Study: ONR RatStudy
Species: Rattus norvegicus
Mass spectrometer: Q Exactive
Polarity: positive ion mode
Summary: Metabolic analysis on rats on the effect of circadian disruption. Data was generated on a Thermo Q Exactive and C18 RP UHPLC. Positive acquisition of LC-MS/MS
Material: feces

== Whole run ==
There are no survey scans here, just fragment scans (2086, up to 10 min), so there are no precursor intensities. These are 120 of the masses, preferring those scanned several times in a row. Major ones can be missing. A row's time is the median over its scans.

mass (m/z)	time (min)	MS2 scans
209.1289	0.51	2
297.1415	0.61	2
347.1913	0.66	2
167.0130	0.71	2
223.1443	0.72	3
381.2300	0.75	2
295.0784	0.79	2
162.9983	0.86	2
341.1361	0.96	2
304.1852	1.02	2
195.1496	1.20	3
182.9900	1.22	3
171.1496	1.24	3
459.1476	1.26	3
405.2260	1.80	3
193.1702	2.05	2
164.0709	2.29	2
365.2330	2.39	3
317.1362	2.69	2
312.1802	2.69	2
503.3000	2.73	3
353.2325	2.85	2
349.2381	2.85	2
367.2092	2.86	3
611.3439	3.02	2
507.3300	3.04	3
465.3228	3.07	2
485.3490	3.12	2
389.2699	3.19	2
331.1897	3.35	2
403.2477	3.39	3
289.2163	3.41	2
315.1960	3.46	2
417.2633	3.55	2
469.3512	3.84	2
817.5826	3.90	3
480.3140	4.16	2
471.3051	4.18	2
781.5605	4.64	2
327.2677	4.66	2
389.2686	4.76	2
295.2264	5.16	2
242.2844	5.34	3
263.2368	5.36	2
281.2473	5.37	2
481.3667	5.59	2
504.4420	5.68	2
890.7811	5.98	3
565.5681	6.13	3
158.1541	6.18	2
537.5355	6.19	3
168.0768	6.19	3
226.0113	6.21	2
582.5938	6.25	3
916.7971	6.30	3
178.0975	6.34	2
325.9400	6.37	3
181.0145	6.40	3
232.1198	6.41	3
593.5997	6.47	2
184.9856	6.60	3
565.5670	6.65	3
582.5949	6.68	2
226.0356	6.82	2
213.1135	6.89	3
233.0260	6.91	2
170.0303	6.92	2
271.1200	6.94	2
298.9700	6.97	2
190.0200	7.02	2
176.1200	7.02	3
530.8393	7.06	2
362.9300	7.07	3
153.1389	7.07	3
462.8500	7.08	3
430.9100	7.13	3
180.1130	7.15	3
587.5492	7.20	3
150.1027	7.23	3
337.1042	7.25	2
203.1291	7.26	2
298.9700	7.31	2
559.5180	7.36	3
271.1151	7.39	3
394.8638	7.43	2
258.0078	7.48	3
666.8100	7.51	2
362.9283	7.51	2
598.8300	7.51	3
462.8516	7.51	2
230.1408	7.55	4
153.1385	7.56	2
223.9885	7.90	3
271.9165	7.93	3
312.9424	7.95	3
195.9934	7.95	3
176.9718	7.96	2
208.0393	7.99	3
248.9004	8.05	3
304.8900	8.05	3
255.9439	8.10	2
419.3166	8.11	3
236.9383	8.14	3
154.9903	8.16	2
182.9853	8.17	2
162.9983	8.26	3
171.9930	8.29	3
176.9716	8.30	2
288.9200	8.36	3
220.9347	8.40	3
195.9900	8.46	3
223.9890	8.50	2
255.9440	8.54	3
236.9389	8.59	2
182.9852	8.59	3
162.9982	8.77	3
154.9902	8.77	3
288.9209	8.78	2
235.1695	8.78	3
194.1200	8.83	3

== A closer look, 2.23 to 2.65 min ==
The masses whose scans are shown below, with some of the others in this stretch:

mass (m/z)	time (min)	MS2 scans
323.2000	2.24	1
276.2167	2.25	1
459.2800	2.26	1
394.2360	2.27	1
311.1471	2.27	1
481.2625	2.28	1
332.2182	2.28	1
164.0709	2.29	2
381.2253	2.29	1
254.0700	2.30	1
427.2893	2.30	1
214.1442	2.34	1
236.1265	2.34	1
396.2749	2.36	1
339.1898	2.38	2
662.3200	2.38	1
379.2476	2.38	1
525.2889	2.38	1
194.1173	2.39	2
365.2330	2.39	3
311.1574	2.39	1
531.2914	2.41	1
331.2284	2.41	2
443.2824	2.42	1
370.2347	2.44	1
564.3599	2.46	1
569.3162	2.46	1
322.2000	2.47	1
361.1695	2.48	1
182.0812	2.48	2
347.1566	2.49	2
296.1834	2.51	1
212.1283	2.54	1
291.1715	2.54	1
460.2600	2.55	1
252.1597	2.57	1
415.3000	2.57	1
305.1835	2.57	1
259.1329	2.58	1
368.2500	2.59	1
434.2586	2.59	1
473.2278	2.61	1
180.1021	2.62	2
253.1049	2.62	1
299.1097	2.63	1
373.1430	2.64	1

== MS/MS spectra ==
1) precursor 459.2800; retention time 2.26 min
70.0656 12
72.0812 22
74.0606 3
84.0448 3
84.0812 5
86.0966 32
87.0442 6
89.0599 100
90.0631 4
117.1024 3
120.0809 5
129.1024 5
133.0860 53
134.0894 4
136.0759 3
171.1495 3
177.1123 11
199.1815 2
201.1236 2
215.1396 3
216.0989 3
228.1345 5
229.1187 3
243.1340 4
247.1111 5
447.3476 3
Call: Fragments with one fitting formula: 89.0599 C4H9O2+, 87.0442 C4H7O2+, 86.0966 C5H12N+, 72.0812 C4H10N+, 70.0656 C4H8N+. Often a marker: 89.0599 (polyethylene glycol unit), 86.0966 (leucine or isoleucine immonium); isomers are possible. No formula scored well. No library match.

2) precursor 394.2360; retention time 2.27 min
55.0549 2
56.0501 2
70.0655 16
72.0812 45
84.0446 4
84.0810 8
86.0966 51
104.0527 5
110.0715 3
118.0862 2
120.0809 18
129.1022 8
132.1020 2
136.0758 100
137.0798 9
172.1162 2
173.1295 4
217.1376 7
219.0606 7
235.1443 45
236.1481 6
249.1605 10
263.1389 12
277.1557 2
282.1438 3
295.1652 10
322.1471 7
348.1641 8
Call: Likely formula C20H31N3O5 ([M+H]+, ion C20H32N3O5+).
Annotated peaks:
70.0655: C4H8N+
72.0812: C4H10N+
84.0446: C4H6NO+
84.0810: C5H10N+
86.0966: C5H12N+
120.0809: C8H10N+
129.1022: C6H13N2O+
136.0758: C8H10NO+
173.1295: C8H17N2O2+
235.1443: C13H19N2O2+
249.1605: C14H21N2O2+
263.1389: C14H19N2O3+
295.1652: C15H23N2O4+

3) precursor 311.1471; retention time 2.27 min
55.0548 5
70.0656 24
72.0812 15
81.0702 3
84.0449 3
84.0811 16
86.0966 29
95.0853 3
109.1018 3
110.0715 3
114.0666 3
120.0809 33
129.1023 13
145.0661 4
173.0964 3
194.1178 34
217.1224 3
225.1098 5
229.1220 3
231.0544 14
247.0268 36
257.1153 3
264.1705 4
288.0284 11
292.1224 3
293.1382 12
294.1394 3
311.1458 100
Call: Fragments with one fitting formula: 120.0809 C8H10N+, 109.1018 C8H13+, 95.0853 C7H11+, 86.0966 C5H12N+, 84.0811 C5H10N+, 84.0449 C4H6NO+, 81.0702 C6H9+, 72.0812 C4H10N+, 70.0656 C4H8N+, 55.0548 C4H7+. Often a marker: 120.0809 (phenylalanine immonium), 86.0966 (leucine or isoleucine immonium), 84.0811 (lysine or pipecolate immonium); isomers are possible. No formula scored well. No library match.

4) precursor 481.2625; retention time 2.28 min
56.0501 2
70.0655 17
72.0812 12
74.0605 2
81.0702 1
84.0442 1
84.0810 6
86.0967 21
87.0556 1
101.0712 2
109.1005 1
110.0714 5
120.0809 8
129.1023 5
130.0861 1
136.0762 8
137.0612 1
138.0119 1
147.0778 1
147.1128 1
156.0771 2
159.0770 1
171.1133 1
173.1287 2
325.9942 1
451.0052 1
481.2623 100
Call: Fragments with one fitting formula: 147.1128 C6H15N2O2+, 136.0762 C8H10NO+, 120.0809 C8H10N+, 109.1005 C8H13+, 101.0712 C4H9N2O+, 87.0556 C3H7N2O+, 86.0967 C5H12N+, 84.0810 C5H10N+, 84.0442 C4H6NO+, 81.0702 C6H9+, 74.0605 C3H8NO+, 72.0812 C4H10N+, 70.0655 C4H8N+, 56.0501 C3H6N+. Often a marker: 136.0762 (tyrosine immonium), 120.0809 (phenylalanine immonium), 86.0967 (leucine or isoleucine immonium); isomers are possible. No formula scored well. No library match.

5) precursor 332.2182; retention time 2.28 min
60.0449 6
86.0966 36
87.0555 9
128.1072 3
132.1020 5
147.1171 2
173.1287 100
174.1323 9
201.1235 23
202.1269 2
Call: Likely formula C15H29N3O5 ([M+H]+, ion C15H30N3O5+). Likely class: Carboxylic acids and derivatives.
Possible structures for C15H29N3O5 [M+H]+ (probability):
Ser-Ile-Ile, CCC(C)C(NC(=O)C(NC(=O)C(N)CO)C(C)CC)C(=O)O, p=16%
Ser-Ile-Leu, CCC(C)C(NC(=O)C(N)CO)C(=O)NC(CC(C)C)C(=O)O, p=10%
Ser-Leu-Leu, CC(C)CC(NC(=O)C(CC(C)C)NC(=O)C(N)CO)C(=O)O, p=4%
Ser-Leu-Ile, CCC(C)C(NC(=O)C(CC(C)C)NC(=O)C(N)CO)C(=O)O, p=4%
none of these, p=66%
Annotated peaks:
60.0449: C2H6NO+
86.0966: C5H12N+
87.0555: C3H7N2O+
132.1020: C6H14NO2+
173.1287: C8H17N2O2+
201.1235: C9H17N2O3+

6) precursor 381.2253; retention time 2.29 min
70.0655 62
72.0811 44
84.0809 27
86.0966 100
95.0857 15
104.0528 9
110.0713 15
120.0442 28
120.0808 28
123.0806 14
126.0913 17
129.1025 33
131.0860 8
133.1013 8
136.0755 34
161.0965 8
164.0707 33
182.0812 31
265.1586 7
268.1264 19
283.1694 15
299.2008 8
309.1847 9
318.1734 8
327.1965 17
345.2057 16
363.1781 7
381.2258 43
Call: Precursor loses 2 H2O to 345.2057. Fragments with one fitting formula: 133.1013 C10H13+, 131.0860 C10H11+, 120.0808 C8H10N+, 95.0857 C7H11+, 86.0966 C5H12N+, 84.0809 C5H10N+, 72.0811 C4H10N+, 70.0655 C4H8N+. Often a marker: 120.0808 (phenylalanine immonium), 86.0966 (leucine or isoleucine immonium), 84.0809 (lysine or pipecolate immonium); isomers are possible. No formula scored well. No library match.

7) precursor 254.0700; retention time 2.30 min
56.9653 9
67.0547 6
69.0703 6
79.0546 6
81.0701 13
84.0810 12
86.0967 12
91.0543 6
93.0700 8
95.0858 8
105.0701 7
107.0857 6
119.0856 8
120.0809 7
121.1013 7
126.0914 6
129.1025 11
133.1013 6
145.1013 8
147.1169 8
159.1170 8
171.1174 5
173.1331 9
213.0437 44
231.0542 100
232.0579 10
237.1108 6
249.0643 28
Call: Fragments with one fitting formula: 121.1013 C9H13+, 120.0809 C8H10N+, 119.0856 C9H11+, 107.0857 C8H11+, 105.0701 C8H9+, 95.0858 C7H11+, 93.0700 C7H9+, 91.0543 C7H7+, 86.0967 C5H12N+, 84.0810 C5H10N+, 81.0701 C6H9+, 79.0546 C6H7+, 69.0703 C5H9+, 67.0547 C5H7+. No formula scored well. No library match.

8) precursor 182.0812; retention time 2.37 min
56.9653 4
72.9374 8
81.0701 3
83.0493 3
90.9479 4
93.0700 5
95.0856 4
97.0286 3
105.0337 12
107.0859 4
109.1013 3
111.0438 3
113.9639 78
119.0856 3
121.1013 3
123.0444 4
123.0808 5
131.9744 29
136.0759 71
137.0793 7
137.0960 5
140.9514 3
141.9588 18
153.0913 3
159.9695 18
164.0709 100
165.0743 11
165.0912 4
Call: Likely formula C9H11NO3 ([M+H]+, ion C9H12NO3+).
Annotated peaks:
93.0700: C7H9+
95.0856: C7H11+
105.0337: C7H5O+
107.0859: C8H11+
123.0808: C8H11O+
136.0759: C8H10NO+
164.0709: C9H10NO2+

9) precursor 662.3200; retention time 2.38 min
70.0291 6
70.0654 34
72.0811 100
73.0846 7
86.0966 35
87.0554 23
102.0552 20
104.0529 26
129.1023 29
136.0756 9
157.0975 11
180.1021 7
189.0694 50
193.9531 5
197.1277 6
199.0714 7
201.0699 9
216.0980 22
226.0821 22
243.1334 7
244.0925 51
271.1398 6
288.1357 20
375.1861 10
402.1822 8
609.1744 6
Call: Fragments with one fitting formula: 102.0552 C4H8NO2+, 87.0554 C3H7N2O+, 86.0966 C5H12N+, 72.0811 C4H10N+, 70.0654 C4H8N+, 70.0291 C3H4NO+. Often a marker: 86.0966 (leucine or isoleucine immonium), 70.0654 (proline immonium); isomers are possible. No formula scored well. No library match.

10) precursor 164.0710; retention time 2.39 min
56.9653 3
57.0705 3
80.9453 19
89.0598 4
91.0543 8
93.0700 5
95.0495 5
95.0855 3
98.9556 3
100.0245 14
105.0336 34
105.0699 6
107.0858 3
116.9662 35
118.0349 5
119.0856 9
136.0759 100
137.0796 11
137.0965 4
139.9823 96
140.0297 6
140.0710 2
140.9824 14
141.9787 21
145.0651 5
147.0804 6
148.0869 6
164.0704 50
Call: The ion is C9H10NO2+. A better scan would help confirm this. Much of the strong signal is not assigned to this ion.

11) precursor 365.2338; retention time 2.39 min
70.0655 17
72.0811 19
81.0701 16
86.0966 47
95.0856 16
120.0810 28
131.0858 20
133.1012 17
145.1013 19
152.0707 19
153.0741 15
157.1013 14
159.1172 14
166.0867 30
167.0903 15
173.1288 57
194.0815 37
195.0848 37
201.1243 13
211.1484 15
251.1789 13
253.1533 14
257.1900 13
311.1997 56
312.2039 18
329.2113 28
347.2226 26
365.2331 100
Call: Precursor loses H2O to 347.2226, 2 H2O to 329.2113. Fragments with one fitting formula: 159.1172 C12H15+, 157.1013 C12H13+, 145.1013 C11H13+, 133.1012 C10H13+, 131.0858 C10H11+, 120.0810 C8H10N+, 95.0856 C7H11+, 86.0966 C5H12N+, 81.0701 C6H9+, 72.0811 C4H10N+, 70.0655 C4H8N+. Often a marker: 120.0810 (phenylalanine immonium), 86.0966 (leucine or isoleucine immonium), 70.0655 (proline immonium); isomers are possible. No formula scored well. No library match.

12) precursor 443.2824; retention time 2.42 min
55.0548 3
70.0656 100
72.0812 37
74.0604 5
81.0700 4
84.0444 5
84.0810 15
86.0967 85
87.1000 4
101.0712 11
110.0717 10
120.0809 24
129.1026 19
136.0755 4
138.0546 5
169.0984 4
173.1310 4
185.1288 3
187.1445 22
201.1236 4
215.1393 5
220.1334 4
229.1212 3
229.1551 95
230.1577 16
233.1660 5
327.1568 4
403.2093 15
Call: Fragments with one fitting formula: 129.1026 C6H13N2O+, 120.0809 C8H10N+, 101.0712 C4H9N2O+, 86.0967 C5H12N+, 84.0810 C5H10N+, 72.0812 C4H10N+, 70.0656 C4H8N+. Often a marker: 120.0809 (phenylalanine immonium), 86.0967 (leucine or isoleucine immonium), 84.0810 (lysine or pipecolate immonium); isomers are possible. No formula scored well. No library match.

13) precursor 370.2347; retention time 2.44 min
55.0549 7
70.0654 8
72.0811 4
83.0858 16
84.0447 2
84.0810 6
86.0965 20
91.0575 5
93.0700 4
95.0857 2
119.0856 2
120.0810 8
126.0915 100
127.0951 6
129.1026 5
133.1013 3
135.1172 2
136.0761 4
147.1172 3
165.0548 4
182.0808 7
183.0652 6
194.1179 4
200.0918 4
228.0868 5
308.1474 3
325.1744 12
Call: Fragments with one fitting formula: 129.1026 C6H13N2O+, 120.0810 C8H10N+, 86.0965 C5H12N+, 84.0810 C5H10N+, 83.0858 C6H11+, 70.0654 C4H8N+, 55.0549 C4H7+. Often a marker: 86.0965 (leucine or isoleucine immonium); isomers are possible. Candidate ion formulas, none certain: C18H32N3O5+ 0.15. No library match.

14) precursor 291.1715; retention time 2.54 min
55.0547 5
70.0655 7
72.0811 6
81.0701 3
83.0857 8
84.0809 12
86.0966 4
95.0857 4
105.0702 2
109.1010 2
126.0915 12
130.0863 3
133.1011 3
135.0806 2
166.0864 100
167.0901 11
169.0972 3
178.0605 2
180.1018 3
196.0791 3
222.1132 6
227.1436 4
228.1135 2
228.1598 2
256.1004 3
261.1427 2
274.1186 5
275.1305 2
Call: Fragments with one fitting formula: 84.0809 C5H10N+, 83.0857 C6H11+, 72.0811 C4H10N+, 70.0655 C4H8N+, 55.0547 C4H7+. Candidate ion formulas, none certain: C16H23N2O3+ 0.16. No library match.

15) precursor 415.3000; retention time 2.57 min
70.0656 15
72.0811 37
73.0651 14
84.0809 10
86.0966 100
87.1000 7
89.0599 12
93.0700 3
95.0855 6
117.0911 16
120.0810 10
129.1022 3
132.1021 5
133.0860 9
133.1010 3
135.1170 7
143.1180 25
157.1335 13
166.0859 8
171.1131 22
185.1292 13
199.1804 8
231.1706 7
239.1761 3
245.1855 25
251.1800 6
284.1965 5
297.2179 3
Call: Fragments with one fitting formula: 135.1170 C10H15+, 120.0810 C8H10N+, 95.0855 C7H11+, 89.0599 C4H9O2+, 86.0966 C5H12N+, 84.0809 C5H10N+, 73.0651 C4H9O+, 72.0811 C4H10N+, 70.0656 C4H8N+. Often a marker: 86.0966 (leucine or isoleucine immonium); isomers are possible. No formula scored well. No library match.

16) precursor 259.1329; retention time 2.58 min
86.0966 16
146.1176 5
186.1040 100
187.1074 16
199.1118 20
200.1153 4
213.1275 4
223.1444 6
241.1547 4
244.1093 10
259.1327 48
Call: Precursor loses C2H4O2 to 199.1118. Fragments with one fitting formula: 86.0966 C5H12N+. Often a marker: 86.0966 (leucine or isoleucine immonium); isomers are possible. No formula scored well. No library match.

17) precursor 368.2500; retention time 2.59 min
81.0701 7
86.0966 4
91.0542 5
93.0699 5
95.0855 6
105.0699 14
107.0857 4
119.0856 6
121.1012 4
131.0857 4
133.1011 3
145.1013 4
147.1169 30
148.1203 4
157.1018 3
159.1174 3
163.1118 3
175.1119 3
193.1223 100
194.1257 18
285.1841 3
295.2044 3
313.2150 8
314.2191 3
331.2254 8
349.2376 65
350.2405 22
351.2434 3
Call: Ion formula probably C21H35O5+. What was isolated is the M+1 isotope of that ion.

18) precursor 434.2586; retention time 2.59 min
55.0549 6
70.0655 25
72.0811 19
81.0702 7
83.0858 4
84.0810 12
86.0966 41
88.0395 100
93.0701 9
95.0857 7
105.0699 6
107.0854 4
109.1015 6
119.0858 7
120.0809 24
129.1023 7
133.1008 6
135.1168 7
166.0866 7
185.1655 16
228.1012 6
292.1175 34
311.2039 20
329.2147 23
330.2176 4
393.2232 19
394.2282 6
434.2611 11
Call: Fragments with one fitting formula: 135.1168 C10H15+, 133.1008 C10H13+, 120.0809 C8H10N+, 119.0858 C9H11+, 109.1015 C8H13+, 105.0699 C8H9+, 95.0857 C7H11+, 93.0701 C7H9+, 88.0395 C3H6NO2+, 86.0966 C5H12N+, 84.0810 C5H10N+, 81.0702 C6H9+, 72.0811 C4H10N+, 70.0655 C4H8N+, 55.0549 C4H7+. Often a marker: 120.0809 (phenylalanine immonium), 86.0966 (leucine or isoleucine immonium), 70.0655 (proline immonium); isomers are possible. No formula scored well. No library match.

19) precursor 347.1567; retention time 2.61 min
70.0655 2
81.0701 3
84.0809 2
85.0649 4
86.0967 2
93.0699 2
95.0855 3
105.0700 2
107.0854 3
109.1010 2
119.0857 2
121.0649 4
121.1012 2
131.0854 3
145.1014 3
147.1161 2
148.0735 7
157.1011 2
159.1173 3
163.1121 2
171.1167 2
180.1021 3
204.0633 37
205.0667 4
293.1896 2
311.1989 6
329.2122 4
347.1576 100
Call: Fragments with one fitting formula: 159.1173 C12H15+, 157.1011 C12H13+, 147.1161 C11H15+, 145.1014 C11H13+, 131.0854 C10H11+, 121.1012 C9H13+, 119.0857 C9H11+, 109.1010 C8H13+, 107.0854 C8H11+, 105.0700 C8H9+, 95.0855 C7H11+, 93.0699 C7H9+, 86.0967 C5H12N+, 81.0701 C6H9+, 70.0655 C4H8N+. No formula scored well. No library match.

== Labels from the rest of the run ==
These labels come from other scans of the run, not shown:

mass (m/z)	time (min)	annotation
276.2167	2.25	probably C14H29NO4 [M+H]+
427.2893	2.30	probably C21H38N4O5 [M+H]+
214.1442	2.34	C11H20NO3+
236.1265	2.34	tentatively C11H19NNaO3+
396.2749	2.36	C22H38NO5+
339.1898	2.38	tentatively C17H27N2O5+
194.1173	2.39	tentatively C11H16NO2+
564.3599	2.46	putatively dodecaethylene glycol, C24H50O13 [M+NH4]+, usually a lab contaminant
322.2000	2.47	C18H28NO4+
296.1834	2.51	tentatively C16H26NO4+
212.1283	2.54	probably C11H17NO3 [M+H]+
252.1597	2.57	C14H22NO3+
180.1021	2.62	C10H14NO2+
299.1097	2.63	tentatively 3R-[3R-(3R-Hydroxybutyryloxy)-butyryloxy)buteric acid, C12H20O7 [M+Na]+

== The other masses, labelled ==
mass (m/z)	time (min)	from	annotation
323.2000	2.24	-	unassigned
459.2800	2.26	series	probably an ethoxylated polymer, one of a series 44.026 Da apart in neutral mass
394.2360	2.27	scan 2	probably C20H31N3O5 [M+H]+
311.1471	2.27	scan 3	unassigned
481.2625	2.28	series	probably an ethoxylated polymer, one of a series 44.026 Da apart in neutral mass
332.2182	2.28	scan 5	probably C15H29N3O5 [M+H]+
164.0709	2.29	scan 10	probably C9H10NO2+ (the spectrum may be mixed)
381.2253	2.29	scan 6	unassigned
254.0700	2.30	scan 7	unassigned
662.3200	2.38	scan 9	unassigned
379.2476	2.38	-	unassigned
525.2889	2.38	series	probably an ethoxylated polymer, one of a series 44.026 Da apart in neutral mass
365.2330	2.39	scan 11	unassigned
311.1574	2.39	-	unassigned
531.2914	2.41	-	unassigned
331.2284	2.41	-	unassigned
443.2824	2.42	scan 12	unassigned
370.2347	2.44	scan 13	unassigned
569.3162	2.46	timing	probably [M+Na]+ of the molecule that gives 564.3599 (putatively dodecaethylene glycol), usually a lab contaminant
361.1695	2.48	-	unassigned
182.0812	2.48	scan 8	probably C9H11NO3 [M+H]+
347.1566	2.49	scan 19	unassigned
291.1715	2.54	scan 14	unassigned
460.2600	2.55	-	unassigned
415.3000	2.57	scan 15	unassigned
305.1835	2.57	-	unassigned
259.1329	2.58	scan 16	unassigned
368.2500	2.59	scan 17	perhaps an isotope peak of C21H35O5+
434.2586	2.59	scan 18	unassigned
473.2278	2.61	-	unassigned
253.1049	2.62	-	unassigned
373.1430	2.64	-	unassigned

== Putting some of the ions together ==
- At 2.46 min, 2 masses probably come from one molecule, putatively dodecaethylene glycol (C24H50O13), usually a lab contaminant: 564.3599 [M+NH4]+ and 569.3162 [M+Na]+.